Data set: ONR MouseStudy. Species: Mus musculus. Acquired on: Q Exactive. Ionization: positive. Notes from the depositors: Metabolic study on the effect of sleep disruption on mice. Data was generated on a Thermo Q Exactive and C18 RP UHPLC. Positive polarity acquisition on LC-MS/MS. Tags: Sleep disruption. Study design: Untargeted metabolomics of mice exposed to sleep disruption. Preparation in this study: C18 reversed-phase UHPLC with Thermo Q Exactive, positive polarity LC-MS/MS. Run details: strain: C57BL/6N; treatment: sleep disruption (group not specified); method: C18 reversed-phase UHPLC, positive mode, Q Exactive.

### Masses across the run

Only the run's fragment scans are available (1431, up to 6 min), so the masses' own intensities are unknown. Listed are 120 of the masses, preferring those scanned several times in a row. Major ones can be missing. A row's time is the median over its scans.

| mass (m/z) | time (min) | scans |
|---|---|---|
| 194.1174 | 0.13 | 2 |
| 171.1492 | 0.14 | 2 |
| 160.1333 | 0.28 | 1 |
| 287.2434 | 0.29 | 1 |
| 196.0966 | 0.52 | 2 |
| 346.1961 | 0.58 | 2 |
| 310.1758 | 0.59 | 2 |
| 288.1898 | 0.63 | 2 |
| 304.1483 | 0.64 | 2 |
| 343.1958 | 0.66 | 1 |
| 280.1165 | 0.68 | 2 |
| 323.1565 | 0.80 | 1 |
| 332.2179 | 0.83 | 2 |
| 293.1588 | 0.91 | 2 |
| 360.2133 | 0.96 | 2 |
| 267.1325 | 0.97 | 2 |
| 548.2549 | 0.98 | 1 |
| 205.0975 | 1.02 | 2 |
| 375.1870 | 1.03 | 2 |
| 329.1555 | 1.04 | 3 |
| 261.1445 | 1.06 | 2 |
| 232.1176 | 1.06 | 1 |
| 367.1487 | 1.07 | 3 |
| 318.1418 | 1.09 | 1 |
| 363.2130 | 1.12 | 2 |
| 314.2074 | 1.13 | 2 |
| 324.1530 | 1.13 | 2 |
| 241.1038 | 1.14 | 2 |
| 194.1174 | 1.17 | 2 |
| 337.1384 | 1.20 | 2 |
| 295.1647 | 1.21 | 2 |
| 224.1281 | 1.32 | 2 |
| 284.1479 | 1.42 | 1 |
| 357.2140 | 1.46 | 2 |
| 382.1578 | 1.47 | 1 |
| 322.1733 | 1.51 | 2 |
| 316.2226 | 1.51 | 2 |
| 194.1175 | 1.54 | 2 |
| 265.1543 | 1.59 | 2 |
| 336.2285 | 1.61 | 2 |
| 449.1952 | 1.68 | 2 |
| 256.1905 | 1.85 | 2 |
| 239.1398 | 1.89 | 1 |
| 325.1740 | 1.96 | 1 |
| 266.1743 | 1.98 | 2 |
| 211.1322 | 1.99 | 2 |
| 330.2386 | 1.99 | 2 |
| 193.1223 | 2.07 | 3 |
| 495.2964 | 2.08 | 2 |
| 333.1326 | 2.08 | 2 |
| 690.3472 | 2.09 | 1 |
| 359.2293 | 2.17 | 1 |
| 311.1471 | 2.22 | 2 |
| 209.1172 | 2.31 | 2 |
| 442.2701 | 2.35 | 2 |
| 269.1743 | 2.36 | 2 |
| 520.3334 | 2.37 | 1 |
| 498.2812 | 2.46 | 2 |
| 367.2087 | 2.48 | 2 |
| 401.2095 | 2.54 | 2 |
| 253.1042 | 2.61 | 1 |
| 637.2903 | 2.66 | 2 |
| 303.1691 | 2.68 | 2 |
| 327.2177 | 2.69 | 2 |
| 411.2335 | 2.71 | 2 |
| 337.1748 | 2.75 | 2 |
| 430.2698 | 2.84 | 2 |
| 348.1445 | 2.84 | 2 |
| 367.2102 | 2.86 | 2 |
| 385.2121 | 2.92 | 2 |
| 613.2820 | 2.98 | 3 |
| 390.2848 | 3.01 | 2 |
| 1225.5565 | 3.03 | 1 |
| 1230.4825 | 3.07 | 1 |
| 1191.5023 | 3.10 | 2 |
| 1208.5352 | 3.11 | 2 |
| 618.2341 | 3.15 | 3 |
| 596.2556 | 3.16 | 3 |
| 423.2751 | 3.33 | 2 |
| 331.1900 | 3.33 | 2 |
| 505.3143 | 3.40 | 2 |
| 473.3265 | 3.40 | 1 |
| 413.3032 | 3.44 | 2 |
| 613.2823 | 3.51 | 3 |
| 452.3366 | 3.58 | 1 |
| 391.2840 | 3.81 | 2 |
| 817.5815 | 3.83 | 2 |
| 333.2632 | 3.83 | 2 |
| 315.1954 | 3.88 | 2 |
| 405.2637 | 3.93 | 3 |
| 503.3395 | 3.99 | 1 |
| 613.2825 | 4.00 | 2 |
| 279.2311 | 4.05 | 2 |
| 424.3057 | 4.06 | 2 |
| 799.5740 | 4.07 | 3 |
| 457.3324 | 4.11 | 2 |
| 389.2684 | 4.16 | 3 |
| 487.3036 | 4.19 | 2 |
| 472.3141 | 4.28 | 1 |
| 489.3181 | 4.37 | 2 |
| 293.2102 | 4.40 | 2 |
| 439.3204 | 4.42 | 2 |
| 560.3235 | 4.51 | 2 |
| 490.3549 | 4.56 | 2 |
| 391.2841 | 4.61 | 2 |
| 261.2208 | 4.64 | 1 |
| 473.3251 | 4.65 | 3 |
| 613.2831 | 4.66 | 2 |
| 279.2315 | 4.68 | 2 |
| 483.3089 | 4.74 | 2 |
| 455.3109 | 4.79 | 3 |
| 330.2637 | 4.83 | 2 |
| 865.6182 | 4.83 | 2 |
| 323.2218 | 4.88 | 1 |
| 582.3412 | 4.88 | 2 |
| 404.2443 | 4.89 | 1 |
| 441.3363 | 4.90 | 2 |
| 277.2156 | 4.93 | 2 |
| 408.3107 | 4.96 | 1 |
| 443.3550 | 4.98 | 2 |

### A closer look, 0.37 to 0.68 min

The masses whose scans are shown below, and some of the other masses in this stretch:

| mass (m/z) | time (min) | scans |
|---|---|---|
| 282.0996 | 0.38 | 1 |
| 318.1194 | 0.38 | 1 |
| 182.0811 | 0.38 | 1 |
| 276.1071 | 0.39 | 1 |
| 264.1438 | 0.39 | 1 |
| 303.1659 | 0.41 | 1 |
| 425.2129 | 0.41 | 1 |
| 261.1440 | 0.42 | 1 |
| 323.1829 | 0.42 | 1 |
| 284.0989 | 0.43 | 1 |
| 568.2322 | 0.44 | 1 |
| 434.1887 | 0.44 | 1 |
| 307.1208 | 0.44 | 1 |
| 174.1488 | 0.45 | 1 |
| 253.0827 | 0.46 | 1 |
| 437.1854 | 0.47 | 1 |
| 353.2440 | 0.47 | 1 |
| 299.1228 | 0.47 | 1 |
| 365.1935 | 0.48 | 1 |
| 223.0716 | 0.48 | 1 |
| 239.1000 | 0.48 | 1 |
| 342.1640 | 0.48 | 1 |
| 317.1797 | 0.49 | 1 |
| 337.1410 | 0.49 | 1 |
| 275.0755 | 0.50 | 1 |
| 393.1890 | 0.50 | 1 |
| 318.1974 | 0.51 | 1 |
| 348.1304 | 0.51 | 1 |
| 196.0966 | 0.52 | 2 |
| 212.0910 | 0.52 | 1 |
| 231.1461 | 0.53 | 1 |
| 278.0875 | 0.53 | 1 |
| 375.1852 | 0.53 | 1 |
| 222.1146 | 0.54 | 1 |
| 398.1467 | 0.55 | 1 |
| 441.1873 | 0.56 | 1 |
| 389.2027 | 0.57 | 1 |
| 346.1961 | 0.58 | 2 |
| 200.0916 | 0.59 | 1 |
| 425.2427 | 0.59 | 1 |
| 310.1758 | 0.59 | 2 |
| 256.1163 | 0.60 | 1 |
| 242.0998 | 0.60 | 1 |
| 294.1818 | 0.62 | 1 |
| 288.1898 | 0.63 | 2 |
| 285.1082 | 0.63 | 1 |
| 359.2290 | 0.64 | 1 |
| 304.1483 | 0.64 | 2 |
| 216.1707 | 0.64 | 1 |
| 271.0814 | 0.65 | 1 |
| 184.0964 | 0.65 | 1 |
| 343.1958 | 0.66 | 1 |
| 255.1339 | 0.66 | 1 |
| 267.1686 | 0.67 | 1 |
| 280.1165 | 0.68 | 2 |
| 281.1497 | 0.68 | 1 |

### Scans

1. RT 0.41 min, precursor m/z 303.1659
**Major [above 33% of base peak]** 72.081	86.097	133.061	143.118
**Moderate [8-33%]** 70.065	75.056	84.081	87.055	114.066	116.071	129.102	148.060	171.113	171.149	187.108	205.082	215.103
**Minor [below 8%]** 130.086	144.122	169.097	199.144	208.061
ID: C12H23N4O5+; most likely C12H22N4O5 as [M+H]+. No structure assigned. Likely class: Polypeptides.
Annotated peaks:
- 215.103: C9H15N2O4+
- 205.082: C7H13N2O5+
- 199.144: C10H19N2O2+
- 187.108: C8H15N2O3+
- 171.149: C9H19N2O+
- 171.113: C8H15N2O2+
- 169.097: C8H13N2O2+
- 148.060: C5H10NO4+
- 143.118: C7H15N2O+
- 133.061: C4H9N2O3+
- 130.086: C6H12NO2+
- 129.102: C6H13N2O+
- 116.071: C5H10NO2+
- 114.066: C4H8N3O+
- 87.055: C3H7N2O+
- 86.097: C5H12N+
- 84.081: C5H10N+
- 75.056: C2H7N2O+
- 72.081: C4H10N+
- 70.065: C4H8N+

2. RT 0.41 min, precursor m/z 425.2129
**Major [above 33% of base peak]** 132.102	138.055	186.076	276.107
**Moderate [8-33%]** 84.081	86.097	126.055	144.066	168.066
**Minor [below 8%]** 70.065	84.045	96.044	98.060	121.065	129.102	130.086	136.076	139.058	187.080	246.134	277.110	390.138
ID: Fragments with one fitting formula: 144.066 C6H10NO3+, 138.055 C7H8NO2+, 136.076 C8H10NO+, 126.055 C6H8NO2+, 98.060 C5H8NO+, 86.097 C5H12N+, 84.081 C5H10N+, 84.045 C4H6NO+. Often a marker: 86.097 (leucine or isoleucine immonium); isomers are possible.

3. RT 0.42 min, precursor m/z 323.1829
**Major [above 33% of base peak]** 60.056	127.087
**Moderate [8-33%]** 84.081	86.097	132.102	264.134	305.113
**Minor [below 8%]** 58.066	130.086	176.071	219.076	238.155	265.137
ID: Tentative composition C14H23N6O3+.
Annotated peaks:
- 264.134: C13H18N3O3+
- 238.155: C12H20N3O2+
- 132.102: C6H14NO2+
- 130.086: C6H12NO2+
- 127.087: C6H11N2O+
- 86.097: C5H12N+
- 84.081: C5H10N+
- 58.066: C3H8N+

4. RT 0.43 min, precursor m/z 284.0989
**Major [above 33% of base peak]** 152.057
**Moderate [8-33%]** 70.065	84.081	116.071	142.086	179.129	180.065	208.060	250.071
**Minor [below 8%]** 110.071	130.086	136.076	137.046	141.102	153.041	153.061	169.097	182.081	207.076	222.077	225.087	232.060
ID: Tentative composition C10H14N5O5+.
Annotated peaks:
- 250.071: C10H10N4O4+•
- 169.097: C8H13N2O2+
- 153.041: C5H5N4O2+
- 152.057: C5H6N5O+
- 142.086: C7H12NO2+
- 141.102: C7H13N2O+
- 137.046: C5H5N4O+
- 136.076: C8H10NO+
- 130.086: C6H12NO2+
- 116.071: C5H10NO2+
- 110.071: C5H8N3+
- 84.081: C5H10N+
- 70.065: C4H8N+
Possible structures for C10H13N5O5 [M+H]+ (probability):
- Guanosine, Nc1nc2c(ncn2C2OC(CO)C(O)C2O)c(=O)[nH]1: 0.24
- other: 0.76

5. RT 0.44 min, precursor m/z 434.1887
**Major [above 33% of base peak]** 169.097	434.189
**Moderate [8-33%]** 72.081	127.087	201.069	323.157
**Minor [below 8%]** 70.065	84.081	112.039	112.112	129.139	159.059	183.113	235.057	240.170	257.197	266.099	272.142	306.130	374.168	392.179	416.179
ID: C17H32N5O4S2+; most likely C17H31N5O4S2 as [M+H]+. No structure assigned.
Annotated peaks:
- 434.189: C17H32N5O4S2+ (precursor)
- 416.179: C17H30N5O3S2+
- 392.179: C15H30N5O3S2+
- 374.168: C15H28N5O2S2+
- 323.157: C12H27N4O2S2+
- 306.130: C12H24N3O2S2+
- 272.142: C12H22N3O2S+
- 266.099: C9H20N3O2S2+
- 257.197: C12H25N4O2+
- 240.170: C12H22N3O2+
- 183.113: C9H15N2O2+
- 169.097: C8H13N2O2+
- 159.059: C6H11N2OS+
- 129.139: C7H17N2+
- 127.087: C6H11N2O+
- 112.112: C7H14N+
- 112.039: C5H6NO2+
- 84.081: C5H10N+
- 72.081: C4H10N+
- 70.065: C4H8N+

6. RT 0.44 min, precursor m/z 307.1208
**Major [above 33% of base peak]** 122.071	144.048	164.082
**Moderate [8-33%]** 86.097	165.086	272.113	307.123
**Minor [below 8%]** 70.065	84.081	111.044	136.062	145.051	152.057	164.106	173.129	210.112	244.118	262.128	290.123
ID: C14H19N4O2S+; most likely C14H19N4O2S as [M]+. No structure assigned.
Annotated peaks:
- 307.123: C14H19N4O2S+ (precursor)
- 164.082: C8H10N3O+
- 144.048: C6H10NOS+
- 122.071: C6H8N3+
- 86.097: C5H12N+
- 84.081: C5H10N+
Possible structures for C14H19N4O2S [M]+ (probability):
- CC(=O)Nc1nc(C)ncc1C[n+]1csc(CCO)c1C (in silico): 0.16
- CC(=O)OCCc1sc[n+](Cc2cnc(C)nc2N)c1C: 0.08
- CC(=O)Nc1ccc(C[n+]2csc(CCO)c2C)c(N)n1: 0.05
- other: 0.71

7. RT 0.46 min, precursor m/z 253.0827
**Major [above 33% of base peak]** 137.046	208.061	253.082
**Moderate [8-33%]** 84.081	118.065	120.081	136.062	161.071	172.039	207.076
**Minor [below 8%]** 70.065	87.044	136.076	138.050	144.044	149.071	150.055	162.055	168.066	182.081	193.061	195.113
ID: C11H13N2O5+; most likely C11H12N2O5 as [M+H]+. No structure assigned.
Annotated peaks:
- 253.082: C11H13N2O5+ (precursor)
- 208.061: C10H10NO4+
- 207.076: C10H11N2O3+
- 193.061: C9H9N2O3+
- 182.081: C9H12NO3+
- 172.039: C10H6NO2+
- 168.066: C8H10NO3+
- 162.055: C9H8NO2+
- 161.071: C9H9N2O+
- 150.055: C8H8NO2+
- 149.071: C8H9N2O+
- 144.044: C9H6NO+
- 136.076: C8H10NO+
- 120.081: C8H10N+
- 118.065: C8H8N+
- 87.044: C4H7O2+
- 84.081: C5H10N+
- 70.065: C4H8N+
Possible structures for C11H12N2O5 [M+H]+ (probability):
- 2-[(2-aminobenzoyl)amino]butanedioic acid, Nc1ccccc1C(=O)NC(CC(=O)O)C(=O)O: 0.10
- other: 0.90

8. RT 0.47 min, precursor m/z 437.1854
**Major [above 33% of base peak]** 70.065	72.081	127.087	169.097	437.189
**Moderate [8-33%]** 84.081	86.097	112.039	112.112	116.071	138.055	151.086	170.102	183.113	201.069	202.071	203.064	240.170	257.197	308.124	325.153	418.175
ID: Fragments with one fitting formula: 116.071 C5H10NO2+, 112.112 C7H14N+, 112.039 C5H6NO2+, 86.097 C5H12N+, 84.081 C5H10N+, 72.081 C4H10N+, 70.065 C4H8N+. Often a marker: 84.081 (lysine or pipecolate immonium), 70.065 (proline immonium); isomers are possible. Ranked ion formulas (unconfirmed): C20H29N4O5S+ 0.09.

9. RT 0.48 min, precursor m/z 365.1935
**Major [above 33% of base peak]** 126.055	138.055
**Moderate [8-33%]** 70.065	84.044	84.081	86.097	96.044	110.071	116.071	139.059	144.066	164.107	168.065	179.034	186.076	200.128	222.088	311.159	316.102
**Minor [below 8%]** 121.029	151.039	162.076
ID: Tentative composition C15H29N2O8+. A better scan would help confirm this.
Annotated peaks:
- 311.159: C15H23N2O5+
- 200.128: C10H18NO3+
- 186.076: C8H12NO4+
- 179.034: C9H7O4+
- 168.065: C8H10NO3+
- 164.107: C10H14NO+
- 162.076: C6H12NO4+
- 151.039: C8H7O3+
- 144.066: C6H10NO3+
- 138.055: C7H8NO2+
- 126.055: C6H8NO2+
- 121.029: C7H5O2+
- 116.071: C5H10NO2+
- 96.044: C5H6NO+
- 86.097: C5H12N+
- 84.081: C5H10N+
- 84.044: C4H6NO+
- 70.065: C4H8N+

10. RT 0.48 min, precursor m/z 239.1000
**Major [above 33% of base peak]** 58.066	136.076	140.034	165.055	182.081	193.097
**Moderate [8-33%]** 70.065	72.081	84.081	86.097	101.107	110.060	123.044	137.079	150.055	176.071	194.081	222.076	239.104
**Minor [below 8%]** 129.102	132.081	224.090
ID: C9H16N2NaO4+; most likely C9H16N2O4 as [M+Na]+. No structure assigned. Another ion of the same compound would help confirm this.
Annotated peaks:
- 182.081: C9H12NO3+
- 165.055: C9H9O3+
- 150.055: C8H8NO2+
- 140.034: C6H6NO3+
- 136.076: C8H10NO+
- 129.102: C6H13N2O+
- 123.044: C7H7O2+
- 110.060: C6H8NO+
- 101.107: C5H13N2+
- 86.097: C5H12N+
- 84.081: C5H10N+
- 72.081: C4H10N+
- 70.065: C4H8N+
- 58.066: C3H8N+

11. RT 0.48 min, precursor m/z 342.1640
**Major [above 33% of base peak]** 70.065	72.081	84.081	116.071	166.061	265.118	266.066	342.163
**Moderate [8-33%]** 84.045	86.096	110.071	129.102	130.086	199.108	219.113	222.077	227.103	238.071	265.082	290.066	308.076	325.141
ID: Fragments with one fitting formula: 130.086 C6H12NO2+, 116.071 C5H10NO2+, 86.096 C5H12N+, 84.081 C5H10N+, 84.045 C4H6NO+, 72.081 C4H10N+, 70.065 C4H8N+. Often a marker: 86.096 (leucine or isoleucine immonium), 84.081 (lysine or pipecolate immonium), 70.065 (proline immonium); isomers are possible. Ranked ion formulas (unconfirmed): C15H24N3O6+ 0.30.

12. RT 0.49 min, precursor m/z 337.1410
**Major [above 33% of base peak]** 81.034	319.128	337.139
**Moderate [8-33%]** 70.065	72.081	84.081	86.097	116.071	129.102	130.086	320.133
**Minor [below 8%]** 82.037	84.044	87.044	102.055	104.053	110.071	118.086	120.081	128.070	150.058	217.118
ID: Tentative composition C16H21N2O6+.
Annotated peaks:
- 337.139: C16H21N2O6+ (precursor)
- 319.128: C16H19N2O5+
- 217.118: C9H17N2O4+
- 130.086: C6H12NO2+
- 129.102: C6H13N2O+
- 128.070: C6H10NO2+
- 120.081: C8H10N+
- 118.086: C5H12NO2+
- 116.071: C5H10NO2+
- 102.055: C4H8NO2+
- 87.044: C4H7O2+
- 86.097: C5H12N+
- 84.081: C5H10N+
- 84.044: C4H6NO+
- 81.034: C5H5O+
- 72.081: C4H10N+
- 70.065: C4H8N+

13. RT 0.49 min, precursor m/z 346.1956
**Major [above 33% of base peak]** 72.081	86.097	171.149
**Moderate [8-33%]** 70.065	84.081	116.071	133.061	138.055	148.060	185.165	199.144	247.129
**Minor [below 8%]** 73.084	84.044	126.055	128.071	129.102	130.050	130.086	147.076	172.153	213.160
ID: [M+H]+ of C15H27N3O6; a weak lead is Val-Val-Glu, CC(C)C(N)C(=O)NC(C(=O)NC(CCC(=O)O)C(=O)O)C(C)C or something close to it. Likely class: Polypeptides.
Annotated peaks:
- 247.129: C10H19N2O5+
- 213.160: C11H21N2O2+
- 199.144: C10H19N2O2+
- 185.165: C10H21N2O+
- 171.149: C9H19N2O+
- 148.060: C5H10NO4+
- 147.076: C5H11N2O3+
- 138.055: C7H8NO2+
- 133.061: C4H9N2O3+
- 130.050: C5H8NO3+
- 129.102: C6H13N2O+
- 128.071: C6H10NO2+
- 126.055: C6H8NO2+
- 116.071: C5H10NO2+
- 86.097: C5H12N+
- 84.081: C5H10N+
- 84.044: C4H6NO+
- 72.081: C4H10N+
- 70.065: C4H8N+

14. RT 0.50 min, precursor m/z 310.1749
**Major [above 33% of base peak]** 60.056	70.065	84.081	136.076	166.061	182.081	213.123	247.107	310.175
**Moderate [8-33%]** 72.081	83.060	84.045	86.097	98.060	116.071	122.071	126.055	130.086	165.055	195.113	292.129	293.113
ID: [M+H]+ of C15H23N3O4; a weak lead is Pro-Pro-Pro, O=C(O)C1CCCN1C(=O)C1CCCN1C(=O)C1CCCN1 or something close to it.
Annotated peaks:
- 310.175: C15H24N3O4+ (precursor)
- 247.107: C13H15N2O3+
- 213.123: C10H17N2O3+
- 195.113: C10H15N2O2+
- 182.081: C9H12NO3+
- 166.061: C7H8N3O2+
- 165.055: C9H9O3+
- 136.076: C8H10NO+
- 130.086: C6H12NO2+
- 126.055: C6H8NO2+
- 122.071: C6H8N3+
- 116.071: C5H10NO2+
- 98.060: C5H8NO+
- 86.097: C5H12N+
- 84.081: C5H10N+
- 84.045: C4H6NO+
- 83.060: C4H7N2+
- 72.081: C4H10N+
- 70.065: C4H8N+

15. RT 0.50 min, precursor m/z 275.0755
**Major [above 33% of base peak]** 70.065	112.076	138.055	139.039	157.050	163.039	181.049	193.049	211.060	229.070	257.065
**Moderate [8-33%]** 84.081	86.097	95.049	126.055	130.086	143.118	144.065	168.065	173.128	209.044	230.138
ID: C10H12N4NaO4+; most likely C10H12N4O4 as [M+Na]+. No structure assigned. A better scan would help confirm this.
Annotated peaks:
- 257.065: C10H10N4NaO3+
- 229.070: C9H10N4NaO2+
- 211.060: C9H8N4NaO+
- 168.065: C8H10NO3+
- 157.050: C7H9O4+
- 144.065: C6H10NO3+
- 139.039: C7H7O3+
- 138.055: C7H8NO2+
- 126.055: C6H8NO2+
- 112.076: C6H10NO+
- 95.049: C6H7O+
- 84.081: C5H10N+
- 70.065: C4H8N+
Possible structures for C10H12N4O4 [M+Na]+ (probability):
- Deoxyinosine, O=c1[nH]cnc2c1ncn2C1CC(O)C(CO)O1: 0.23
- other: 0.77

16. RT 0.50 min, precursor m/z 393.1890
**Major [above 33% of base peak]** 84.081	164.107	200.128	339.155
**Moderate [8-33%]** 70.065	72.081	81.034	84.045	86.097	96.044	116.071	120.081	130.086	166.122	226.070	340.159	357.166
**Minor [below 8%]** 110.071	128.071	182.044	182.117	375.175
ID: Tentative composition C16H29N2O9+. A better scan would help confirm this.
Annotated peaks:
- 375.175: C16H27N2O8+
- 357.166: C16H25N2O7+
- 339.155: C16H23N2O6+
- 200.128: C10H18NO3+
- 182.117: C10H16NO2+
- 182.044: C8H8NO4+
- 166.122: C10H16NO+
- 164.107: C10H14NO+
- 130.086: C6H12NO2+
- 128.071: C6H10NO2+
- 120.081: C8H10N+
- 116.071: C5H10NO2+
- 96.044: C5H6NO+
- 86.097: C5H12N+
- 84.081: C5H10N+
- 84.045: C4H6NO+
- 81.034: C5H5O+
- 72.081: C4H10N+
- 70.065: C4H8N+

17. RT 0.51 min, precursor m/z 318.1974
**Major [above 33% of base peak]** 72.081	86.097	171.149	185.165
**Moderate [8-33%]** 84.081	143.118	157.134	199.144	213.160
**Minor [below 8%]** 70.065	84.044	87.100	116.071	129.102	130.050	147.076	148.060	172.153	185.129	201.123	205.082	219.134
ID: Fragments with one fitting formula: 157.134 C8H17N2O+, 86.097 C5H12N+, 84.081 C5H10N+, 72.081 C4H10N+, 70.065 C4H8N+. Often a marker: 86.097 (leucine or isoleucine immonium); isomers are possible.

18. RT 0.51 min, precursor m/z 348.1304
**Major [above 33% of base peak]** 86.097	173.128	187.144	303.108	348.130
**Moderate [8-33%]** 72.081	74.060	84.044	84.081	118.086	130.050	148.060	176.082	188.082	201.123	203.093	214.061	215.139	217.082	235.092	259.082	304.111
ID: Elutes with scan 14, and together they fit one molecule, C15H23N3O4, as [M+H]+ there and [M+K]+ here. Going by this scan only: Tentative composition C14H22NO9+. A better scan would help confirm this.
Annotated peaks:
- 348.130: C14H22NO9+ (precursor)
- 303.108: C13H19O8+
- 259.082: C11H15O7+

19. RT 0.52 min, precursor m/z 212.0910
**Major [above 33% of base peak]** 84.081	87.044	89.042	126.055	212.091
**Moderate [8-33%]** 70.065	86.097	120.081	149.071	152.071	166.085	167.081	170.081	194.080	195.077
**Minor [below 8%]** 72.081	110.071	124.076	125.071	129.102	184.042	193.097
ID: C10H14NO4+; most likely C10H13NO4 as [M+H]+. No structure assigned.
Annotated peaks:
- 212.091: C10H14NO4+ (precursor)
- 170.081: C8H12NO3+
- 166.085: C9H12NO2+
- 152.071: C8H10NO2+
- 126.055: C6H8NO2+
- 124.076: C7H10NO+
- 120.081: C8H10N+
- 87.044: C4H7O2+
- 84.081: C5H10N+
- 72.081: C4H10N+
- 70.065: C4H8N+

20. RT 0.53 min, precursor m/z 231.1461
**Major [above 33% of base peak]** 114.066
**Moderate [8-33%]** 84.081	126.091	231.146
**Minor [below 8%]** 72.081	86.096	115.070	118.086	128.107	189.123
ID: Tentative composition C9H19N4O3+. This spectrum alone may not be enough to confirm it.
Annotated peaks:
- 231.146: C9H19N4O3+ (precursor)
- 189.123: C8H17N2O3+
- 128.107: C7H14NO+
- 126.091: C7H12NO+
- 118.086: C5H12NO2+
- 114.066: C4H8N3O+
- 86.096: C5H12N+
- 84.081: C5H10N+
Possible structures for C9H18N4O3 [M+H]+ (probability):
- CC(C)C(NC(=O)CN(C)C(=N)N)C(=O)O: 0.18
- CC(NC(=N)N)C(=O)NC(C(=O)O)C(C)C (in silico): 0.03
- other: 0.79

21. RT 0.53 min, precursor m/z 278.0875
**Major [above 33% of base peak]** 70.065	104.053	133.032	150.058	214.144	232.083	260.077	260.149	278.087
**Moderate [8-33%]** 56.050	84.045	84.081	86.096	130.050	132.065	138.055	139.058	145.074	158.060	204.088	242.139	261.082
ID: Precursor loses H2O to 260.077, CH2O2 to 232.083, C2H2O3 to 204.088. Ranked ion formulas (unconfirmed): C11H20NO3S2+ 0.78. Top candidate: [M+H]+ of C11H19NO3S2. Under C11H20NO3S2+: peaks explained: 260.077 C11H18NO2S2+, 232.083 C10H18NOS2+, 214.144 C11H20NO3+, 204.088 C9H18NS2+, 150.058 C5H12NO2S+, 139.058 C8H11S+, 138.055 C7H8NO2+, 133.032 C5H9O2S+, 132.065 C5H10NO3+, 130.050 C5H8NO3+, 104.053 C4H10NS+, 86.096 C5H12N+, 84.081 C5H10N+, 84.045 C4H6NO+, 70.065 C4H8N+, 56.050 C3H6N+.

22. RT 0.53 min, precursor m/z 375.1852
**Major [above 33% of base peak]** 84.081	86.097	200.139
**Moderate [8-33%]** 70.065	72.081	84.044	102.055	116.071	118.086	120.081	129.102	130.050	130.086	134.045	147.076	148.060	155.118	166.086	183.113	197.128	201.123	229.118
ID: [M+H]+ of C15H26N4O7; a weak lead is Leu-Asp-Gln, CC(C)CC(N)C(=O)NC(CC(=O)O)C(=O)NC(CCC(N)=O)C(=O)O or something close to it.
Annotated peaks:
- 229.118: C10H17N2O4+
- 201.123: C9H17N2O3+
- 200.139: C9H18N3O2+
- 197.128: C10H17N2O2+
- 183.113: C9H15N2O2+
- 166.086: C9H12NO2+
- 155.118: C8H15N2O+
- 148.060: C5H10NO4+
- 147.076: C5H11N2O3+
- 134.045: C4H8NO4+
- 130.086: C6H12NO2+
- 130.050: C5H8NO3+
- 129.102: C6H13N2O+
- 120.081: C8H10N+
- 118.086: C5H12NO2+
- 116.071: C5H10NO2+
- 102.055: C4H8NO2+
- 86.097: C5H12N+
- 84.081: C5H10N+
- 84.044: C4H6NO+
- 72.081: C4H10N+
- 70.065: C4H8N+

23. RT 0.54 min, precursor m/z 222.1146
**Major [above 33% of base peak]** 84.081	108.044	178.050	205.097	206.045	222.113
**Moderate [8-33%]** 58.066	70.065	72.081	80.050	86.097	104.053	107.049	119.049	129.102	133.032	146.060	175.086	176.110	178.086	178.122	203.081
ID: C12H16NO3+; most likely C12H15NO3 as [M+H]+. No structure assigned.
Annotated peaks:
- 222.113: C12H16NO3+ (precursor)
- 178.122: C11H16NO+
- 178.086: C10H12NO2+
- 178.050: C9H8NO3+
- 146.060: C9H8NO+
- 119.049: C8H7O+
- 108.044: C6H6NO+
- 107.049: C7H7O+
- 86.097: C5H12N+
- 84.081: C5H10N+
- 80.050: C5H6N+
- 72.081: C4H10N+
- 70.065: C4H8N+
- 58.066: C3H8N+

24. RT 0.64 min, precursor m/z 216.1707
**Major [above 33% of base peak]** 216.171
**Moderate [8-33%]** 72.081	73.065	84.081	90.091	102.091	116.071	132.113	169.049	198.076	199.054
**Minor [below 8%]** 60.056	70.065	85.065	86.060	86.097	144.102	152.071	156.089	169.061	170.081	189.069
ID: Fragments with one fitting formula: 132.113 C5H14N3O+, 116.071 C5H10NO2+, 90.091 C4H12NO+, 86.097 C5H12N+, 86.060 C4H8NO+, 85.065 C5H9O+, 84.081 C5H10N+, 73.065 C4H9O+, 72.081 C4H10N+, 70.065 C4H8N+. Often a marker: 86.097 (leucine or isoleucine immonium), 84.081 (lysine or pipecolate immonium), 70.065 (proline immonium); isomers are possible. Ranked ion formulas (unconfirmed): C10H22N3O2+ 0.14.

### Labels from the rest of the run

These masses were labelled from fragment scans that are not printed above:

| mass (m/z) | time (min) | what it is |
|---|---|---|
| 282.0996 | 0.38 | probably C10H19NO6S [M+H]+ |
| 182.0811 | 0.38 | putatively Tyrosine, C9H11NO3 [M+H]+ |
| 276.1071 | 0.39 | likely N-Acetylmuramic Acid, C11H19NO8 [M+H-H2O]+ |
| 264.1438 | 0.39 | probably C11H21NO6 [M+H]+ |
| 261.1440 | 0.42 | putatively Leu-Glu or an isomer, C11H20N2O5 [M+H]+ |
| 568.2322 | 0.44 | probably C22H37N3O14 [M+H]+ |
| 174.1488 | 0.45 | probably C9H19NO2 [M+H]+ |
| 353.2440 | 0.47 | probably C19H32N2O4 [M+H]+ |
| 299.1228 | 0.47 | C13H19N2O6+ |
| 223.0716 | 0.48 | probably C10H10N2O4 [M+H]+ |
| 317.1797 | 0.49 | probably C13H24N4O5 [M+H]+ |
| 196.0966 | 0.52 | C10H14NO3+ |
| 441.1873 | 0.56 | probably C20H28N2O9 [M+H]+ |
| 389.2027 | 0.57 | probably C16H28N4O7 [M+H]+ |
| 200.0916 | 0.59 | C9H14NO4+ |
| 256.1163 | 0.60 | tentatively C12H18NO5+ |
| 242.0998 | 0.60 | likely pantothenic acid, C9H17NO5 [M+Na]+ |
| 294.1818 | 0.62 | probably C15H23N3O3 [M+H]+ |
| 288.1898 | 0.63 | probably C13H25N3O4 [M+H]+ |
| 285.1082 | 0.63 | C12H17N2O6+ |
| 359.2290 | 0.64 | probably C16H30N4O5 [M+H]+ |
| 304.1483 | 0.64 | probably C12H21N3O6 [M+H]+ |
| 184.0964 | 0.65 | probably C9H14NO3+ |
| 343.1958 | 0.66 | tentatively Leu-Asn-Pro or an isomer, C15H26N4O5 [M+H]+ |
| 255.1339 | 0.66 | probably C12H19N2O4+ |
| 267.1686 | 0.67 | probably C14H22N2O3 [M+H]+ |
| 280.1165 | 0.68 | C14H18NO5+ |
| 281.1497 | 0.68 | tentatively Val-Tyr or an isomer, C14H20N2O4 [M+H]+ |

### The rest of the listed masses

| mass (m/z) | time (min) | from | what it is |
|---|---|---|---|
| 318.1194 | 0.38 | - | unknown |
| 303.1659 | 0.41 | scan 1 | probably C12H22N4O5 [M+H]+ |
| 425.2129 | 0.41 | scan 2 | unknown |
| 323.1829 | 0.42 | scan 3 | tentatively C14H23N6O3+ |
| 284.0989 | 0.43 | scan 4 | tentatively C10H14N5O5+ |
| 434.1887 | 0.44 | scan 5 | probably C17H31N5O4S2 [M+H]+ |
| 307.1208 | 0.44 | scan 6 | probably C14H19N4O2S [M]+ |
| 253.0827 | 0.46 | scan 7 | probably C11H12N2O5 [M+H]+ |
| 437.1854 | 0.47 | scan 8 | unknown |
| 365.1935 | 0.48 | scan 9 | tentatively C15H29N2O8+ |
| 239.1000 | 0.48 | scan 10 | probably C9H16N2O4 [M+Na]+ |
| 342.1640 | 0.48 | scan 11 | unknown |
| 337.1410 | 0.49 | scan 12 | tentatively C16H21N2O6+ |
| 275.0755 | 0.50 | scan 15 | probably C10H12N4O4 [M+Na]+ |
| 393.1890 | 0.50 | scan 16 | tentatively C16H29N2O9+ |
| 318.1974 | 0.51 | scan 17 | unknown |
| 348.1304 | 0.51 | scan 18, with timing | tentatively C14H22NO9+, though it may just be [M+K]+ of the molecule that gives 310.1758 (tentatively Pro-Pro-Pro or an isomer) |
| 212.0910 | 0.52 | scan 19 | probably C10H13NO4 [M+H]+ |
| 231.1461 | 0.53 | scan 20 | tentatively C9H19N4O3+ |
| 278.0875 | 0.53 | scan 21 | unknown |
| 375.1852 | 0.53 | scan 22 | tentatively Leu-Asp-Gln or an isomer, C15H26N4O7 [M+H]+ |
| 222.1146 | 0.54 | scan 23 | probably C12H15NO3 [M+H]+ |
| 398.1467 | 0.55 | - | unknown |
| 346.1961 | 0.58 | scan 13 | tentatively Val-Val-Glu or an isomer, C15H27N3O6 [M+H]+ |
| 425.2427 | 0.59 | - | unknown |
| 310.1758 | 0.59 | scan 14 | tentatively Pro-Pro-Pro or an isomer, C15H23N3O4 [M+H]+ |
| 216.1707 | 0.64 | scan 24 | unknown |
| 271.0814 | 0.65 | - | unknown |